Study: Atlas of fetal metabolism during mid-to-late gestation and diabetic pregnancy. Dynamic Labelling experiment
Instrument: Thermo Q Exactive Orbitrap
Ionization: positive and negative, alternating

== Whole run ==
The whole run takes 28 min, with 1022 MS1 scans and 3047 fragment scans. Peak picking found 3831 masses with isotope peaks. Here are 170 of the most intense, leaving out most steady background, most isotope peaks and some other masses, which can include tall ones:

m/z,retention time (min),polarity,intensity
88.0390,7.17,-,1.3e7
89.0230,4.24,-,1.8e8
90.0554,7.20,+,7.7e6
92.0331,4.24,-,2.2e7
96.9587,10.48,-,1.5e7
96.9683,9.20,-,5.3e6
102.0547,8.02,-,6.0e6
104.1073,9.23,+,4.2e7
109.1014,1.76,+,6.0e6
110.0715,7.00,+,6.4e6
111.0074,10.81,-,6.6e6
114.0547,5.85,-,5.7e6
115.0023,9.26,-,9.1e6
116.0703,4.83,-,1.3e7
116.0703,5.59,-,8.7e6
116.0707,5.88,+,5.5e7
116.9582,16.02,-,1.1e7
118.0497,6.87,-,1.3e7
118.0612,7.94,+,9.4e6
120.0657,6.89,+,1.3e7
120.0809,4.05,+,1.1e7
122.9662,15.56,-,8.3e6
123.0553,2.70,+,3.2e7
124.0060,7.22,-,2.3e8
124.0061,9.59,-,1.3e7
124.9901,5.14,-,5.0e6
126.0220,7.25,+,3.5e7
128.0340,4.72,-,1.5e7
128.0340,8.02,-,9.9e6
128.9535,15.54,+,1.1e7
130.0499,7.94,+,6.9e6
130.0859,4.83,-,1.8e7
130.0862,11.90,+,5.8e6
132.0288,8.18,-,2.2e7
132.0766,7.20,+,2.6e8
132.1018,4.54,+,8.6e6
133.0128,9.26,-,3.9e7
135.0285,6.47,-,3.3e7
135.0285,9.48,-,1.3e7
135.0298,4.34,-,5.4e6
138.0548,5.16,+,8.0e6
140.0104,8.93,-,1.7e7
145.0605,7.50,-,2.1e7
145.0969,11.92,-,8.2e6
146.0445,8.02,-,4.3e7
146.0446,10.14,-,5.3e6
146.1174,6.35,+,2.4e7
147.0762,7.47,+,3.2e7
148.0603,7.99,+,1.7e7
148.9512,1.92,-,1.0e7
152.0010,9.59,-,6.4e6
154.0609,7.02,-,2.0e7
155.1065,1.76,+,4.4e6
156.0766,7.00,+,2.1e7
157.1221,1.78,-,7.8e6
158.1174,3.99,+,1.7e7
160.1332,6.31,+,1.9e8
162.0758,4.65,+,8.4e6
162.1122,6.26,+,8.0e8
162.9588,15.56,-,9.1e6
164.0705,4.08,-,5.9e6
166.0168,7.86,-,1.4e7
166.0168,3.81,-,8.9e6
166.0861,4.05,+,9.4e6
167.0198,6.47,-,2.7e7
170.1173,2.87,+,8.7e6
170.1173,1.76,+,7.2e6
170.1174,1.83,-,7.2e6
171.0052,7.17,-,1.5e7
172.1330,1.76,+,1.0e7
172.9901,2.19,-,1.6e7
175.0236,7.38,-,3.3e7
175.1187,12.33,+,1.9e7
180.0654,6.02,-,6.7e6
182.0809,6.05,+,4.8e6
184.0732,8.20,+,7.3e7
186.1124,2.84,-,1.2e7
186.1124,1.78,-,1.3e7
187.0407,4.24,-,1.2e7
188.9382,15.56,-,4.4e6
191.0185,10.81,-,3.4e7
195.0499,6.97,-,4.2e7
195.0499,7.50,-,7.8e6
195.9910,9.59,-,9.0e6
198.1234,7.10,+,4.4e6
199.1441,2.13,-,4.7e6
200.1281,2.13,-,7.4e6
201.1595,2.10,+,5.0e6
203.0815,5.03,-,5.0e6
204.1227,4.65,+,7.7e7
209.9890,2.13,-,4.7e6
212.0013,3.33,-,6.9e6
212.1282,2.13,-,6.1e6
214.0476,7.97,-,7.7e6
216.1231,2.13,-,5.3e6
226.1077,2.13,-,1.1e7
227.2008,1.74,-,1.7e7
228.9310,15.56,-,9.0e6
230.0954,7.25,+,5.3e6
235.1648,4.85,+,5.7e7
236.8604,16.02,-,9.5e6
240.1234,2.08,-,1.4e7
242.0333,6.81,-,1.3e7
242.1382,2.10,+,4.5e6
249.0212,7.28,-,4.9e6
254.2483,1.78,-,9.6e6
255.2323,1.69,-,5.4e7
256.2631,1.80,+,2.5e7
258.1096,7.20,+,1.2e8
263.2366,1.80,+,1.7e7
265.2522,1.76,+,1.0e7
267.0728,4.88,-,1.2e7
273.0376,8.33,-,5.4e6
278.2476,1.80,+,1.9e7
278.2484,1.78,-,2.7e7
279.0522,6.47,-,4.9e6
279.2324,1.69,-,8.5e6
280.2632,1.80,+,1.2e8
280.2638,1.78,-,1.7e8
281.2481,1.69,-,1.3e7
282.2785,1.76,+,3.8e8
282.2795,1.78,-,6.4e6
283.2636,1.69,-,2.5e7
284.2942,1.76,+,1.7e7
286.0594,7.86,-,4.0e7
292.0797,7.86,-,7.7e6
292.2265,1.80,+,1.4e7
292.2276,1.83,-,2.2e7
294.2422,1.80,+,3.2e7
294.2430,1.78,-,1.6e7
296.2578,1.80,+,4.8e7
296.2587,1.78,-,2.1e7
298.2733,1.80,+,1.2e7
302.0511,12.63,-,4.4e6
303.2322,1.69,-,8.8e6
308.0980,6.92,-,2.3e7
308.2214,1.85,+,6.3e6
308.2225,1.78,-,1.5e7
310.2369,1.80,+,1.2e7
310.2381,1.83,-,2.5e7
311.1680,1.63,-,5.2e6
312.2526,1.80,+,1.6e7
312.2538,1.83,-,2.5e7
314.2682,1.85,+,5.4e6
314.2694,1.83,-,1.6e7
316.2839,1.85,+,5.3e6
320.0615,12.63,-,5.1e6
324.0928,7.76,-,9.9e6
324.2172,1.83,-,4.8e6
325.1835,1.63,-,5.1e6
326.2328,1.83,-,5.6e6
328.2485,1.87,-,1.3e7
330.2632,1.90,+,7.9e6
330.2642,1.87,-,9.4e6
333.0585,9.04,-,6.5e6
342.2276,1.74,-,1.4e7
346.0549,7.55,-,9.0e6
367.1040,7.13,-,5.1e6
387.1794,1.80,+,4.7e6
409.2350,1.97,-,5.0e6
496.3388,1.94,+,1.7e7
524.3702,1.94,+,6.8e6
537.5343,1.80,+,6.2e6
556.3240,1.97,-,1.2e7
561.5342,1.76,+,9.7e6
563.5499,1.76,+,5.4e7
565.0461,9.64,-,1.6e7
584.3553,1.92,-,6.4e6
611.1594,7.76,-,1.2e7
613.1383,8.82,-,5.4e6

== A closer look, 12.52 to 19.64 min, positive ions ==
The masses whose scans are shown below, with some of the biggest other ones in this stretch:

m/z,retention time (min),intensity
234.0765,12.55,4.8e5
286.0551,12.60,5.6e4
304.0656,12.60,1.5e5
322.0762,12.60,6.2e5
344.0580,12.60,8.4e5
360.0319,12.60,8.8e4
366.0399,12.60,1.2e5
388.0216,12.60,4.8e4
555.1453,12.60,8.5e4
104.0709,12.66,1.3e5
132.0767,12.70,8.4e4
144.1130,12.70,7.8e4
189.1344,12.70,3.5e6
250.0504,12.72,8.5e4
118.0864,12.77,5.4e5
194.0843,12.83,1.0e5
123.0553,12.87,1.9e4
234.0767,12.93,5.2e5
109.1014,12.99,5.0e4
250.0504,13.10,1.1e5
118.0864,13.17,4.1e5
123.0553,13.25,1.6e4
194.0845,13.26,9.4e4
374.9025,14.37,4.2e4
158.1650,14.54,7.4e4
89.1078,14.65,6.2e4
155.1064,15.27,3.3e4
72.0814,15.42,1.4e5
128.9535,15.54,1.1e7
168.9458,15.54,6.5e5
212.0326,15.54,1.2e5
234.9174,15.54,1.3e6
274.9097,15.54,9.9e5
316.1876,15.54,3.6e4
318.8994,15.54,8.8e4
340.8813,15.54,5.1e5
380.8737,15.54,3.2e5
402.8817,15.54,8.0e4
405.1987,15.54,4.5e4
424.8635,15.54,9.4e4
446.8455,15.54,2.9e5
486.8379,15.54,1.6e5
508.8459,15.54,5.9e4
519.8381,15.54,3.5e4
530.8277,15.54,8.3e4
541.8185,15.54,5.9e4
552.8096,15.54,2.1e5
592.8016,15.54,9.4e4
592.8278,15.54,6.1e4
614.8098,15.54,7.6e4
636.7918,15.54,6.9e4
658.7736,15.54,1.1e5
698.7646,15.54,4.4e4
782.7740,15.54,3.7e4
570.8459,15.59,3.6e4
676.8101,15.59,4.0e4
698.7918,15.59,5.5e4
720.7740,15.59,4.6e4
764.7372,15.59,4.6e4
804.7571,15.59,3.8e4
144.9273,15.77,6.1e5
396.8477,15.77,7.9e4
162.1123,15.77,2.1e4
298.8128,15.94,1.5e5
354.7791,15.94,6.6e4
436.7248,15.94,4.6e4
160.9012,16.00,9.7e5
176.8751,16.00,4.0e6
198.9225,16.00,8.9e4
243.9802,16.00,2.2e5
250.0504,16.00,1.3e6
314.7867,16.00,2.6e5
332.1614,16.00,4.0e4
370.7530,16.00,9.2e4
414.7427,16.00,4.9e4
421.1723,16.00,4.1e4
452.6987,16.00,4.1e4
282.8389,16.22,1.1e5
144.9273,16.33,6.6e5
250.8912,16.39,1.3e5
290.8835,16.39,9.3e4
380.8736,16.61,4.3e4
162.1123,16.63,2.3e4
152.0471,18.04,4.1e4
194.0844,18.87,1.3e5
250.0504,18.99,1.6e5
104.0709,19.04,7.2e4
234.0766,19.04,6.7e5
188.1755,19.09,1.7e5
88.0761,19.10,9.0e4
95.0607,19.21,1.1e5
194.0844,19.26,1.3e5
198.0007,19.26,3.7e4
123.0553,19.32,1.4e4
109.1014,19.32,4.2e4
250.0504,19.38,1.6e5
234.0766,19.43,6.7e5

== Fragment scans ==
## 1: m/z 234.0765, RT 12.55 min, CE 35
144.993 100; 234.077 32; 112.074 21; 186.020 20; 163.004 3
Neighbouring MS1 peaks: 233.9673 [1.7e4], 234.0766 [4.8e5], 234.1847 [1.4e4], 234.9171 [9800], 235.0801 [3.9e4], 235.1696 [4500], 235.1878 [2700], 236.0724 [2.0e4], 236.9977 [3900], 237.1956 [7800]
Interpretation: [M+Na]+ of C7H17NO4S; best candidate, uncertain: C[N+](C)(CCO)CCCS(=O)(=O)[O-]. Class: Organic sulfonic acids and derivatives.
Chance of each structure for C7H17NO4S [M+Na]+: C[N+](C)(CCO)CCCS(=O)(=O)[O-], p=0.53; other, p=0.47
Annotated peaks: 112.074 C4H11NNaO+; 144.993 C3H6NaO3S+ (loss of C4H11NO); 234.077 C7H17NNaO4S+ precursor

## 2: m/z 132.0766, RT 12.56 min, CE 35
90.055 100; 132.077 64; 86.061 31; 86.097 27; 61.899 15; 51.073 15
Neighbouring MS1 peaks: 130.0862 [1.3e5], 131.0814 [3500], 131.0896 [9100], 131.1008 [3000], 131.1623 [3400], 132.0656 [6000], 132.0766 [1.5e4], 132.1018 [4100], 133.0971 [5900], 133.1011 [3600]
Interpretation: Low-mass fragments fit 90.055 C3H8NO2+, 86.061 C4H8NO+.

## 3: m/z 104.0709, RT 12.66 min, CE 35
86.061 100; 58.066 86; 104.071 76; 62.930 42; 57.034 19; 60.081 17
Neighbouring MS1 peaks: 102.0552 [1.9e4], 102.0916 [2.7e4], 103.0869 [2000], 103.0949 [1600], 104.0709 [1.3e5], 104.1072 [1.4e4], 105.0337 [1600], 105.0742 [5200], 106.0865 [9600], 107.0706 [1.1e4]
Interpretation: [M+H]+ of C4H9NO2; a weak lead is 3-aminoisobutanoic acid, CC(CN)C(=O)O or something close to it.
Chance of each structure for C4H9NO2 [M+H]+: 3-aminoisobutanoic acid, CC(CN)C(=O)O, p=0.38; other, p=0.62
Annotated peaks: 57.034 C3H5O+ (loss of CH5NO); 58.066 C3H8N+ (loss of CH2O2); 60.081 C3H10N+ (loss of CO2); 86.061 C4H8NO+ (loss of H2O); 104.071 C4H10NO2+ precursor

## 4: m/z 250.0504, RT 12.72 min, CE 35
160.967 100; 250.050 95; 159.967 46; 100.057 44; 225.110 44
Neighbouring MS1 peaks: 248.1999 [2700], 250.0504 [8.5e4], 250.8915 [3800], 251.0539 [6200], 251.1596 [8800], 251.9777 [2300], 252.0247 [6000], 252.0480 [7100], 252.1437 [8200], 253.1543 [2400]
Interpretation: The ion is C7H17KNO4S+. This ion alone may not settle the call.

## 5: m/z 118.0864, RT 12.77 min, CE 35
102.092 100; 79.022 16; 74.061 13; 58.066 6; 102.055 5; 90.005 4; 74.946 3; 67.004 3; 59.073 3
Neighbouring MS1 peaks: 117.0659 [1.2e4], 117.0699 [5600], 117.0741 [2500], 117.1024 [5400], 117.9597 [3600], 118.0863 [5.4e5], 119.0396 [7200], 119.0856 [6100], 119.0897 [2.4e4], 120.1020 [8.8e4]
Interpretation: The ion is C5H12NO2+.

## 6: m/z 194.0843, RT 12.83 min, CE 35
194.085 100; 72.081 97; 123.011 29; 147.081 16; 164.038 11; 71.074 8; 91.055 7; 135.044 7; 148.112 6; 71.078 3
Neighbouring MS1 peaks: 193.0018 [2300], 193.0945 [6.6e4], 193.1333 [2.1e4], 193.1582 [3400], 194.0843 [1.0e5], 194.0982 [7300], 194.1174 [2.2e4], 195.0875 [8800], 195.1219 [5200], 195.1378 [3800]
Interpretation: Tentative composition C7H16NO3S+.
Annotated peaks: 72.081 C4H10N+; 91.055 C7H7+; 123.011 C3H7O3S+ (loss of C4H9N); 164.038 C5H10NO3S+ (loss of C2H6); 194.085 C7H16NO3S+ precursor

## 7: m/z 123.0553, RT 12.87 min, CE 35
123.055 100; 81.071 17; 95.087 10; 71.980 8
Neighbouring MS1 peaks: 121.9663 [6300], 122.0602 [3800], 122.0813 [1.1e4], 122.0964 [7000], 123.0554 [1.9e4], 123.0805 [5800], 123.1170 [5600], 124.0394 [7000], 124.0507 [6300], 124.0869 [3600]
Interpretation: The ion is C6H7N2O+. This scan alone may not settle the call.

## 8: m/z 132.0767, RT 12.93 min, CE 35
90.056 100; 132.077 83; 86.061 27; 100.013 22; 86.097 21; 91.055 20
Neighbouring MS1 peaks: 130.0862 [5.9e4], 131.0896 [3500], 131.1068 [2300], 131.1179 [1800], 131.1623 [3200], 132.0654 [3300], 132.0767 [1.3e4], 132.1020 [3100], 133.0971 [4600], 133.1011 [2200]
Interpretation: Tentative composition C4H10N3O2+. Class: Carboxylic acids and derivatives.
Chance of each structure for C4H9N3O2 [M+H]+: Creatine, CN(CC(=O)O)C(=N)N, p=0.44; other, p=0.56
Annotated peaks: 90.056 C3H8NO2+ (loss of CH2N2); 132.077 C4H10N3O2+ precursor

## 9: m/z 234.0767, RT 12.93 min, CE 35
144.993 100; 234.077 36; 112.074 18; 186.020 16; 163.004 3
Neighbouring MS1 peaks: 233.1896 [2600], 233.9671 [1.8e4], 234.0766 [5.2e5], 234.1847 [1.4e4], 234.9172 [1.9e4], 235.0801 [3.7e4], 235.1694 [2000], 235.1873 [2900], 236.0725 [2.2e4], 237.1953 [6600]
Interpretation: [M+Na]+ of C7H17NO4S; best candidate, uncertain: C[N+](C)(CCO)CCCS(=O)(=O)[O-]. Class: Organic sulfonic acids and derivatives.
Chance of each structure for C7H17NO4S [M+Na]+: C[N+](C)(CCO)CCCS(=O)(=O)[O-], p=0.53; other, p=0.47
Annotated peaks: 112.074 C4H11NNaO+; 144.993 C3H6NaO3S+ (loss of C4H11NO); 234.077 C7H17NNaO4S+ precursor

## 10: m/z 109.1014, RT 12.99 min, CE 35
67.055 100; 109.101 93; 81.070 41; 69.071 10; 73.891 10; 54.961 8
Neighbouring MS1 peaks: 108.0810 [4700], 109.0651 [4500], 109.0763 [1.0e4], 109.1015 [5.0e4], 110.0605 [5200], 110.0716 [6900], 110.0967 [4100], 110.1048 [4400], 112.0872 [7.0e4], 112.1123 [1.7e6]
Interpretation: Tentative composition C8H13+.
Annotated peaks: 67.055 C5H7+ (loss of C3H6); 69.071 C5H9+ (loss of C3H4); 81.070 C6H9+ (loss of C2H4); 109.101 C8H13+ precursor

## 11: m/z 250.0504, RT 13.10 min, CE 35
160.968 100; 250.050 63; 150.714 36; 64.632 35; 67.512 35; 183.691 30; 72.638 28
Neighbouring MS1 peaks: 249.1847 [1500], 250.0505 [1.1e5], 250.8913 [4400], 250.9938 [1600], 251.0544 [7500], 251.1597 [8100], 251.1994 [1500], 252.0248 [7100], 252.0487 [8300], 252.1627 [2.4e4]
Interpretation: The ion is C7H17KNO4S+. This ion alone may not settle the call. Much of the strong signal is not assigned to this ion.

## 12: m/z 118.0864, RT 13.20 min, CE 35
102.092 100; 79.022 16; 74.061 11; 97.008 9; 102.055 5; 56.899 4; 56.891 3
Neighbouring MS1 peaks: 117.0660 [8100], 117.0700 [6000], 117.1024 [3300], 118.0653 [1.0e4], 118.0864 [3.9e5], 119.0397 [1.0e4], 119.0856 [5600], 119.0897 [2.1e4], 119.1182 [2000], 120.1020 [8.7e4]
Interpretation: The ion is C5H12NO2+.

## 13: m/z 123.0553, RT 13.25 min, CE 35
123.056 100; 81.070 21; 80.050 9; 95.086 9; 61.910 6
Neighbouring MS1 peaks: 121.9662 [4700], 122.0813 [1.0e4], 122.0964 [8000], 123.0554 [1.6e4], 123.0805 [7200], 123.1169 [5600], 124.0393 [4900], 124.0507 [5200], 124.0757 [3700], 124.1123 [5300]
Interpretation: Tentative composition C6H7N2O+. The spectrum may be mixed.

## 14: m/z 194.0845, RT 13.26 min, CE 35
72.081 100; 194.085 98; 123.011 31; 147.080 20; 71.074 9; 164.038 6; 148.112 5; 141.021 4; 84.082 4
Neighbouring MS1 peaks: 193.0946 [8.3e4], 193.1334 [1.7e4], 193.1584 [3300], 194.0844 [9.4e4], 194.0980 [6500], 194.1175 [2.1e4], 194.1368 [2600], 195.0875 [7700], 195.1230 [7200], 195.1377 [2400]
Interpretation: Tentative composition C7H16NO3S+.
Annotated peaks: 72.081 C4H10N+; 123.011 C3H7O3S+ (loss of C4H9N); 164.038 C5H10NO3S+ (loss of C2H6); 194.085 C7H16NO3S+ precursor

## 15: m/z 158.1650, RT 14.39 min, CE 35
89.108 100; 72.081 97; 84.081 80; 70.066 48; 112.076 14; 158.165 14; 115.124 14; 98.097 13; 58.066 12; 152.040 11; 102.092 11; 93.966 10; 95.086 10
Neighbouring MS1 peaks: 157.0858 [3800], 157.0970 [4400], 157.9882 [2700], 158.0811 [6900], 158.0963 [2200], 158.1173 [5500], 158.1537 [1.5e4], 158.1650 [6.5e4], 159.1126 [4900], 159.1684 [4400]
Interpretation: Ion C8H20N3+, likely [M+H]+ of C8H19N3; structure open. Class: Organonitrogen compounds.
Chance of each structure for C8H19N3 [M+H]+: NCC=CCNCCCCN (in silico), p=0.15; CNCCCNCC=CCN (in silico), p=0.03; other, p=0.82
Annotated peaks: 58.066 C3H8N+; 70.066 C4H8N+ (loss of C4H12N2); 72.081 C4H10N+ (loss of C4H10N2); 84.081 C5H10N+ (loss of C3H10N2); 89.108 C4H13N2+ (loss of C4H7N); 98.097 C6H12N+ (loss of C2H8N2); 115.124 C6H15N2+ (loss of C2H5N); 158.165 C8H20N3+ precursor

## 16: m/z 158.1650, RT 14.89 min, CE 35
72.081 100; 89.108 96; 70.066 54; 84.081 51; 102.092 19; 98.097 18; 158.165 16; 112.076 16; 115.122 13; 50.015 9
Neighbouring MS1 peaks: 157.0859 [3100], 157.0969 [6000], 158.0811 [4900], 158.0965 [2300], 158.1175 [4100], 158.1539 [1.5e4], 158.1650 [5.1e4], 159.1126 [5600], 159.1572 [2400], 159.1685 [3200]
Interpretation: Ion C8H20N3+, likely [M+H]+ of C8H19N3; structure open. Class: Organonitrogen compounds.
Chance of each structure for C8H19N3 [M+H]+: NCC=CCNCCCCN (in silico), p=0.15; CNCCCNCC=CCN (in silico), p=0.03; other, p=0.82
Annotated peaks: 70.066 C4H8N+ (loss of C4H12N2); 72.081 C4H10N+ (loss of C4H10N2); 84.081 C5H10N+ (loss of C3H10N2); 89.108 C4H13N2+ (loss of C4H7N); 98.097 C6H12N+ (loss of C2H8N2); 115.122 C6H15N2+ (loss of C2H5N); 158.165 C8H20N3+ precursor

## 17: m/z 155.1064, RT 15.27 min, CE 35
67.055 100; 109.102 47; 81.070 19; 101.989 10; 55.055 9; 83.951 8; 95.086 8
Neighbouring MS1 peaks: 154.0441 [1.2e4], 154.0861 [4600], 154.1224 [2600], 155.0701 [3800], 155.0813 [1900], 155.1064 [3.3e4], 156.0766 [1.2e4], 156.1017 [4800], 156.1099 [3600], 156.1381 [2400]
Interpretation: The ion is C9H15O2+.
Annotated peaks: 55.055 C4H7+; 67.055 C5H7+ (loss of C4H8O2); 81.070 C6H9+ (loss of C3H6O2); 95.086 C7H11+ (loss of C2H4O2); 109.102 C8H13+ (loss of CH2O2)

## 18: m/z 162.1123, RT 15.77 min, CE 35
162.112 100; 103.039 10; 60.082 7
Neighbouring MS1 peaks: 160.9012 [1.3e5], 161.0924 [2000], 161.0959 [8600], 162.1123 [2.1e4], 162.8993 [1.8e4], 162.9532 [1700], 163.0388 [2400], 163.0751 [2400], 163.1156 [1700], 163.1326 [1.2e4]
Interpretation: The ion is C7H16NO3+. This scan alone may not settle the call.
Annotated peaks: 60.082 C3H10N+; 103.039 C4H7O3+ (loss of C3H9N); 162.112 C7H16NO3+ precursor

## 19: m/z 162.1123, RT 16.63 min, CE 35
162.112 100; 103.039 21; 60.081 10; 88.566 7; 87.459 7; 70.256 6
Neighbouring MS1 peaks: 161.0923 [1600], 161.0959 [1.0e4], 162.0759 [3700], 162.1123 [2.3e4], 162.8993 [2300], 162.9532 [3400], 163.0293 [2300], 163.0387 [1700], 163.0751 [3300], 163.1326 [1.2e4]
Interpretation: The ion is C7H16NO3+. This scan alone may not settle the call.
Annotated peaks: 60.081 C3H10N+; 103.039 C4H7O3+ (loss of C3H9N); 162.112 C7H16NO3+ precursor

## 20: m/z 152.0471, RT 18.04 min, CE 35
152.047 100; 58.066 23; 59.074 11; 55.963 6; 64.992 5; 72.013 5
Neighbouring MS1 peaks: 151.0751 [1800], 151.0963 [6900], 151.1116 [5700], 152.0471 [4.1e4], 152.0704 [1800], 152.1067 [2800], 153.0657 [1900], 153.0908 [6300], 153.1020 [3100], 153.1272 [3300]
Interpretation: Tentative formulas, best first: C4H11NO3P+, score 0.30; C5H11ClNO2+, score 0.12. Low-mass fragments fit 58.066 C3H8N+.

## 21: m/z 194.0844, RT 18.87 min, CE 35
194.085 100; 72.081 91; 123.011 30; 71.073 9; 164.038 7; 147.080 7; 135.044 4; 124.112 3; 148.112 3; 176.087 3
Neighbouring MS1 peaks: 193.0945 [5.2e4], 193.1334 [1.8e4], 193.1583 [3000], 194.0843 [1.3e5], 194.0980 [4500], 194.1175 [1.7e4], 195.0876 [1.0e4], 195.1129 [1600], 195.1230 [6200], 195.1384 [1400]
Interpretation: Tentative composition C7H16NO3S+.
Annotated peaks: 72.081 C4H10N+; 123.011 C3H7O3S+ (loss of C4H9N); 164.038 C5H10NO3S+ (loss of C2H6); 194.085 C7H16NO3S+ precursor

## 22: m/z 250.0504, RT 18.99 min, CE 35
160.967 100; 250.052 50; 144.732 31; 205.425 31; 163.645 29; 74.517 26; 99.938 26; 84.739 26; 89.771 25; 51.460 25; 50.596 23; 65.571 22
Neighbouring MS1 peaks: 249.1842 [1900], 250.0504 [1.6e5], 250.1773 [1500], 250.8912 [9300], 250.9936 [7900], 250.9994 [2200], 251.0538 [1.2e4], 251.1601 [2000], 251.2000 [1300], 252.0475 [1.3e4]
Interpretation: The ion is C7H17KNO4S+. This ion alone may not settle the call. Much of the strong signal is not assigned to this ion.

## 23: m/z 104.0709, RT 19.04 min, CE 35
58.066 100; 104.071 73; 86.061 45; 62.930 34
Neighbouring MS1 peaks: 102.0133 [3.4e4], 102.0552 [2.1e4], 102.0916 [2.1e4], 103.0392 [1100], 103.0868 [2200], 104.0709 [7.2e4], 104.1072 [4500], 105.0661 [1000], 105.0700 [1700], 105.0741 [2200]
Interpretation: Tentative composition C4H10NO2+.
Chance of each structure for C4H9NO2 [M+H]+: 2-(methylamino)prop-2-ene-1,1-diol, C=C(NC)C(O)O, p=0.07; 1-amino-3-hydroxybutan-2-one, CC(O)C(=O)CN (in silico), p=0.03; other, p=0.90
Annotated peaks: 58.066 C3H8N+ (loss of CH2O2); 86.061 C4H8NO+ (loss of H2O); 104.071 C4H10NO2+ precursor

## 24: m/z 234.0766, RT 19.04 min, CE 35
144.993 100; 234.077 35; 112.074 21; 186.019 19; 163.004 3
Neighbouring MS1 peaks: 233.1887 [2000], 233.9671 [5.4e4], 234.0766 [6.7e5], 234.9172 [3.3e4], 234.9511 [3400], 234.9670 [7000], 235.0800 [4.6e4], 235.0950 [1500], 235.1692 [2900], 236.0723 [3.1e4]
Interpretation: [M+Na]+ of C7H17NO4S; best candidate, uncertain: C[N+](C)(CCO)CCCS(=O)(=O)[O-]. Class: Organic sulfonic acids and derivatives.
Chance of each structure for C7H17NO4S [M+Na]+: C[N+](C)(CCO)CCCS(=O)(=O)[O-], p=0.53; other, p=0.47
Annotated peaks: 112.074 C4H11NNaO+; 144.993 C3H6NaO3S+ (loss of C4H11NO); 234.077 C7H17NNaO4S+ precursor

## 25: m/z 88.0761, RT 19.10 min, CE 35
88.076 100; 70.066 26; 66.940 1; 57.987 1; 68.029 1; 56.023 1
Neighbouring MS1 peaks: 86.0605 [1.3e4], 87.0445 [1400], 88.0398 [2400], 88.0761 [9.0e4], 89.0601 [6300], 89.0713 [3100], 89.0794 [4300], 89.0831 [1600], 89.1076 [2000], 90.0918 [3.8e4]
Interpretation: Tentative formulas, best first: C4H10NO+, score 0.62. Top candidate: [M+H]+ of C4H9NO. Losses from the precursor: H2O to 70.066. Low-mass fragments fit 70.066 C4H8N+. Possible markers: 70.066 (proline immonium).

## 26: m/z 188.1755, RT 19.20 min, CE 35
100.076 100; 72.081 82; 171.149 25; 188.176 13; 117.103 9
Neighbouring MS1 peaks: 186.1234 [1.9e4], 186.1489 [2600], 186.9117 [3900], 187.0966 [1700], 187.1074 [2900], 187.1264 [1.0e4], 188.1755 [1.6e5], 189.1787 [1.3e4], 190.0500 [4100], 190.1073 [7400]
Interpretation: [M+H]+ of C9H21N3O; best candidate, uncertain: N1-Acetylspermidine, CC(=O)NCCCNCCCCN. Class: Carboximidic acids and derivatives.
Chance of each structure for C9H21N3O [M+H]+: N1-Acetylspermidine, CC(=O)NCCCNCCCCN, p=0.52; N8-Acetylspermidine, CC(=O)NCCCCNCCCN, p=0.06; other, p=0.42
Annotated peaks: 72.081 C4H10N+; 100.076 C5H10NO+ (loss of C4H12N2); 117.103 C5H13N2O+ (loss of C4H9N); 171.149 C9H19N2O+ (loss of NH3); 188.176 C9H22N3O+ precursor

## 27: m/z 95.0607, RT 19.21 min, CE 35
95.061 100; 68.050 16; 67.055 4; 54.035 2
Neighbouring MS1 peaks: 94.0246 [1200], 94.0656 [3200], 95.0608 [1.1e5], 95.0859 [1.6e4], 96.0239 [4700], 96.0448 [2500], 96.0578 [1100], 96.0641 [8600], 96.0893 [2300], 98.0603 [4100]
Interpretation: Ion C5H7N2+, likely [M+H]+ of C5H6N2; structure open.
Chance of each structure for C5H6N2 [M+H]+: 2-methylpyrazine, Cc1cnccn1, p=0.18; 1-Vinylimidazole, C=Cn1ccnc1, p=0.07; other, p=0.75
Annotated peaks: 54.035 C3H4N+ (loss of C2H3N); 68.050 C4H6N+ (loss of HCN); 95.061 C5H7N2+ precursor

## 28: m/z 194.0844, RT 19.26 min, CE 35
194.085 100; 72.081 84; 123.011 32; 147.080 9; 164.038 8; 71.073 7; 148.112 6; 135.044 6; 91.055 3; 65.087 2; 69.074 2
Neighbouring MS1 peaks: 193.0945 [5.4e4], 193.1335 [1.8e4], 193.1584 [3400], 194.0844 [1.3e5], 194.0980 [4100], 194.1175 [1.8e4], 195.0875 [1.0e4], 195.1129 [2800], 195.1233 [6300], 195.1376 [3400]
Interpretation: Tentative composition C7H16NO3S+.
Annotated peaks: 72.081 C4H10N+; 123.011 C3H7O3S+ (loss of C4H9N); 164.038 C5H10NO3S+ (loss of C2H6); 194.085 C7H16NO3S+ precursor

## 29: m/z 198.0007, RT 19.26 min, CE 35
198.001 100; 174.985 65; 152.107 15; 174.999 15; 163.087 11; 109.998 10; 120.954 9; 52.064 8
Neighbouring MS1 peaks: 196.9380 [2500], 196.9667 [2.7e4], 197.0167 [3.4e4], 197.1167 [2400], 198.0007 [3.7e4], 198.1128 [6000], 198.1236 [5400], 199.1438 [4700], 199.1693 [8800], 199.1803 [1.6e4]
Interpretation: Likely inorganic or metal-containing ion. This scan alone may not settle the call.

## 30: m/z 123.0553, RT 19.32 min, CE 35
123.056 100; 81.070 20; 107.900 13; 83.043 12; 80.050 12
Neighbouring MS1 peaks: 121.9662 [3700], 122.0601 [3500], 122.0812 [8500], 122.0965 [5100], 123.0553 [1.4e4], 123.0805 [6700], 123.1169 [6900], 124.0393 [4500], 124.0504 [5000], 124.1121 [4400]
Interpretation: Tentative composition C6H7N2O+. The spectrum may be mixed.

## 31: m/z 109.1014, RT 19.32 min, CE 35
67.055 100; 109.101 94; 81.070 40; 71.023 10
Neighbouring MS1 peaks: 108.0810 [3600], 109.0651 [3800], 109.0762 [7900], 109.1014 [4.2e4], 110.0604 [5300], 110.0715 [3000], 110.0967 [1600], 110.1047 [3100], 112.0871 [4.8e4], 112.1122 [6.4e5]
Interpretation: The ion is C8H13+. This scan alone may not settle the call.
Annotated peaks: 67.055 C5H7+ (loss of C3H6); 81.070 C6H9+ (loss of C2H4); 109.101 C8H13+ precursor

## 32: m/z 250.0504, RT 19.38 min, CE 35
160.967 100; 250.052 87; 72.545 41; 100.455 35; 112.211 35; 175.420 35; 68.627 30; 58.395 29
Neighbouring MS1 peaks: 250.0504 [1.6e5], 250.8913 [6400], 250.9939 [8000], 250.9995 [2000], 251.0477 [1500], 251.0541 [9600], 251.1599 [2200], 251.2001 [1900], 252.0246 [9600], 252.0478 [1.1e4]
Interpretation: The ion is C7H17KNO4S+. This ion alone may not settle the call. Much of the strong signal is not assigned to this ion.

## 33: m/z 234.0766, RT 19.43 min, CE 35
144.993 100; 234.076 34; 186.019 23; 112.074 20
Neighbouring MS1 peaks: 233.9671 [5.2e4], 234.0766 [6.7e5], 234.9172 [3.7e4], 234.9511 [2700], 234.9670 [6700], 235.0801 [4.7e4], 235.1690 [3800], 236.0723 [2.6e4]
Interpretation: [M+Na]+ of C7H17NO4S; best candidate, uncertain: C[N+](C)(CCO)CCCS(=O)(=O)[O-]. Class: Organic sulfonic acids and derivatives.
Chance of each structure for C7H17NO4S [M+Na]+: C[N+](C)(CCO)CCCS(=O)(=O)[O-], p=0.53; other, p=0.47
Annotated peaks: 112.074 C4H11NNaO+; 144.993 C3H6NaO3S+ (loss of C4H11NO); 234.076 C7H17NNaO4S+ precursor

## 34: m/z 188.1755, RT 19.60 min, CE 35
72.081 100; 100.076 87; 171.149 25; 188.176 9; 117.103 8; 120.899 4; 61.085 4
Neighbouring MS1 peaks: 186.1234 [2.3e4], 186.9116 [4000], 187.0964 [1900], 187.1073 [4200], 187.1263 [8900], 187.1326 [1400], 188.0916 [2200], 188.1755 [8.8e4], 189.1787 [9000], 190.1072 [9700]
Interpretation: [M+H]+ of C9H21N3O; best candidate, uncertain: N1-Acetylspermidine, CC(=O)NCCCNCCCCN. Class: Carboximidic acids and derivatives.
Chance of each structure for C9H21N3O [M+H]+: N1-Acetylspermidine, CC(=O)NCCCNCCCCN, p=0.52; N8-Acetylspermidine, CC(=O)NCCCCNCCCN, p=0.06; other, p=0.42
Annotated peaks: 72.081 C4H10N+; 100.076 C5H10NO+ (loss of C4H12N2); 117.103 C5H13N2O+ (loss of C4H9N); 171.149 C9H19N2O+ (loss of NH3); 188.176 C9H22N3O+ precursor

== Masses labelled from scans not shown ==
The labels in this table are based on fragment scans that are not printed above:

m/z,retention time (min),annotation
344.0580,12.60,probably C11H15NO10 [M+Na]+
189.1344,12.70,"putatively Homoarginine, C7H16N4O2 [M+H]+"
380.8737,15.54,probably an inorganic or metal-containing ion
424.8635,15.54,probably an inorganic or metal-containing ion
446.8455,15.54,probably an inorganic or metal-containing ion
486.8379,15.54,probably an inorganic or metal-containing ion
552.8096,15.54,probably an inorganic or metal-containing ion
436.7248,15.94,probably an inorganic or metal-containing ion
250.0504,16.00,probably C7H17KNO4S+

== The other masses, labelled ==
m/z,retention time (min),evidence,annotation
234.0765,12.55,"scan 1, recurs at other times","tentatively C[N+](C)(CCO)CCCS(=O)(=O)[O-], C7H17NO4S [M+Na]+, usually a lab contaminant (perhaps background, or a peak's tail)"
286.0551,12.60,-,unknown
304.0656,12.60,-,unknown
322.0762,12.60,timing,probably [M+H]+ of the molecule that gives 344.0580 (C11H15NO10)
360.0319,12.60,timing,probably [M+K]+ of the molecule that gives 344.0580 (C11H15NO10)
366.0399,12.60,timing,probably [M+2Na-H]+ of the molecule that gives 344.0580 (C11H15NO10)
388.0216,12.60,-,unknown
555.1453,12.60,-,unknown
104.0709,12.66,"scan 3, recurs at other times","tentatively 3-aminoisobutanoic acid or an isomer, C4H9NO2 [M+H]+ (perhaps background, or a peak's tail)"
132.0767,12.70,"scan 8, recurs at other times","tentatively C4H10N3O2+ (perhaps background, or a peak's tail)"
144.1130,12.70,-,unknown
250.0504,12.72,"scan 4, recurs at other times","probably C7H17KNO4S+ (perhaps background, or a peak's tail)"
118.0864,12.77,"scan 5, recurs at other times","probably C5H12NO2+ (perhaps background, or a peak's tail)"
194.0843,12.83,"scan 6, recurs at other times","tentatively C7H16NO3S+ (perhaps background, or a peak's tail)"
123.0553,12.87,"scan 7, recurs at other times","probably C6H7N2O+ (perhaps background, or a peak's tail)"
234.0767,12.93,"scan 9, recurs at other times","tentatively C[N+](C)(CCO)CCCS(=O)(=O)[O-], C7H17NO4S [M+Na]+, usually a lab contaminant (perhaps background, or a peak's tail)"
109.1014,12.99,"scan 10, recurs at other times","tentatively C8H13+ (perhaps background, or a peak's tail)"
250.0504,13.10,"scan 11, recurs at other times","probably C7H17KNO4S+ (the spectrum may be mixed) (perhaps background, or a peak's tail)"
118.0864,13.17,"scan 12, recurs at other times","probably C5H12NO2+ (perhaps background, or a peak's tail)"
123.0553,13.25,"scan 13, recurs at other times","tentatively C6H7N2O+ (the spectrum may be mixed) (perhaps background, or a peak's tail)"
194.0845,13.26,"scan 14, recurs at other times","tentatively C7H16NO3S+ (perhaps background, or a peak's tail)"
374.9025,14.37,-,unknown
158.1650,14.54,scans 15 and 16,probably C8H19N3 [M+H]+
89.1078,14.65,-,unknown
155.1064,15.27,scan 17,C9H15O2+
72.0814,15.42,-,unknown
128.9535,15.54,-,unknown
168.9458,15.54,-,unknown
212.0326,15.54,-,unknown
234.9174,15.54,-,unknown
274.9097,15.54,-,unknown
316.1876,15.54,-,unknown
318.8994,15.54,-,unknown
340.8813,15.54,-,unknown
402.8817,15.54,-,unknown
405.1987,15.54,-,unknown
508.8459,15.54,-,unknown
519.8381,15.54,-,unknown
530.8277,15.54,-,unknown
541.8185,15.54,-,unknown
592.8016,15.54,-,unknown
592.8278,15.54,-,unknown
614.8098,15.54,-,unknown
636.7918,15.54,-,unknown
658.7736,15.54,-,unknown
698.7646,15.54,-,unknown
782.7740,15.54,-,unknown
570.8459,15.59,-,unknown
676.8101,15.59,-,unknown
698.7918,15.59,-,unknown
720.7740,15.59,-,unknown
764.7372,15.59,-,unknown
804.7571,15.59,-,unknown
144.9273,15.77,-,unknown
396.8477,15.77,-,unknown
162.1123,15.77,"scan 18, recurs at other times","probably C7H16NO3+ (perhaps background, or a peak's tail)"
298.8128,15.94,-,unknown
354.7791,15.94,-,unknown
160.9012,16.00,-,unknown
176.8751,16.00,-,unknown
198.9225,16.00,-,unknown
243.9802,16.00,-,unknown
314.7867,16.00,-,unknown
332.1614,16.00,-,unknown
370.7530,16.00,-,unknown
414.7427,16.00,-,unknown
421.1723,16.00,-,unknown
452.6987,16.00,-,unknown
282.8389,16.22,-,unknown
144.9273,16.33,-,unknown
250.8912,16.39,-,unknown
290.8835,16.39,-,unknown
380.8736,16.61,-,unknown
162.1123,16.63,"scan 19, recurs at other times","probably C7H16NO3+ (perhaps background, or a peak's tail)"
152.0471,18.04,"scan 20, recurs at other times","unknown (perhaps background, or a peak's tail)"
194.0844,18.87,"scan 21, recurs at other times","tentatively C7H16NO3S+ (perhaps background, or a peak's tail)"
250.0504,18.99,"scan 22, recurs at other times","probably C7H17KNO4S+ (the spectrum may be mixed) (perhaps background, or a peak's tail)"
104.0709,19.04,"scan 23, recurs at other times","tentatively C4H10NO2+ (perhaps background, or a peak's tail)"
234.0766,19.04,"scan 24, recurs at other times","tentatively C[N+](C)(CCO)CCCS(=O)(=O)[O-], C7H17NO4S [M+Na]+, usually a lab contaminant (perhaps background, or a peak's tail)"
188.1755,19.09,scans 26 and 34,"tentatively N1-Acetylspermidine, C9H21N3O [M+H]+"
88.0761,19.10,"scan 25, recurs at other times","unknown (perhaps background, or a peak's tail)"
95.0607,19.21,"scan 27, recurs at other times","probably C5H6N2 [M+H]+ (perhaps background, or a peak's tail)"
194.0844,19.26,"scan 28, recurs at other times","tentatively C7H16NO3S+ (perhaps background, or a peak's tail)"
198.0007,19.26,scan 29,probably an inorganic or metal-containing ion
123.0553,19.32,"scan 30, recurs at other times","tentatively C6H7N2O+ (the spectrum may be mixed) (perhaps background, or a peak's tail)"
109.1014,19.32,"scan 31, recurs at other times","probably C8H13+ (perhaps background, or a peak's tail)"
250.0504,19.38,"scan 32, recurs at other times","probably C7H17KNO4S+ (the spectrum may be mixed) (perhaps background, or a peak's tail)"
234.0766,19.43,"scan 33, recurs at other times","tentatively C[N+](C)(CCO)CCCS(=O)(=O)[O-], C7H17NO4S [M+Na]+, usually a lab contaminant (perhaps background, or a peak's tail)"

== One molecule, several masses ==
- At 12.60 min, 4 masses probably come from one molecule, C11H15NO10: 344.0580 [M+Na]+, 322.0762 [M+H]+, 360.0319 [M+K]+ and 366.0399 [M+2Na-H]+.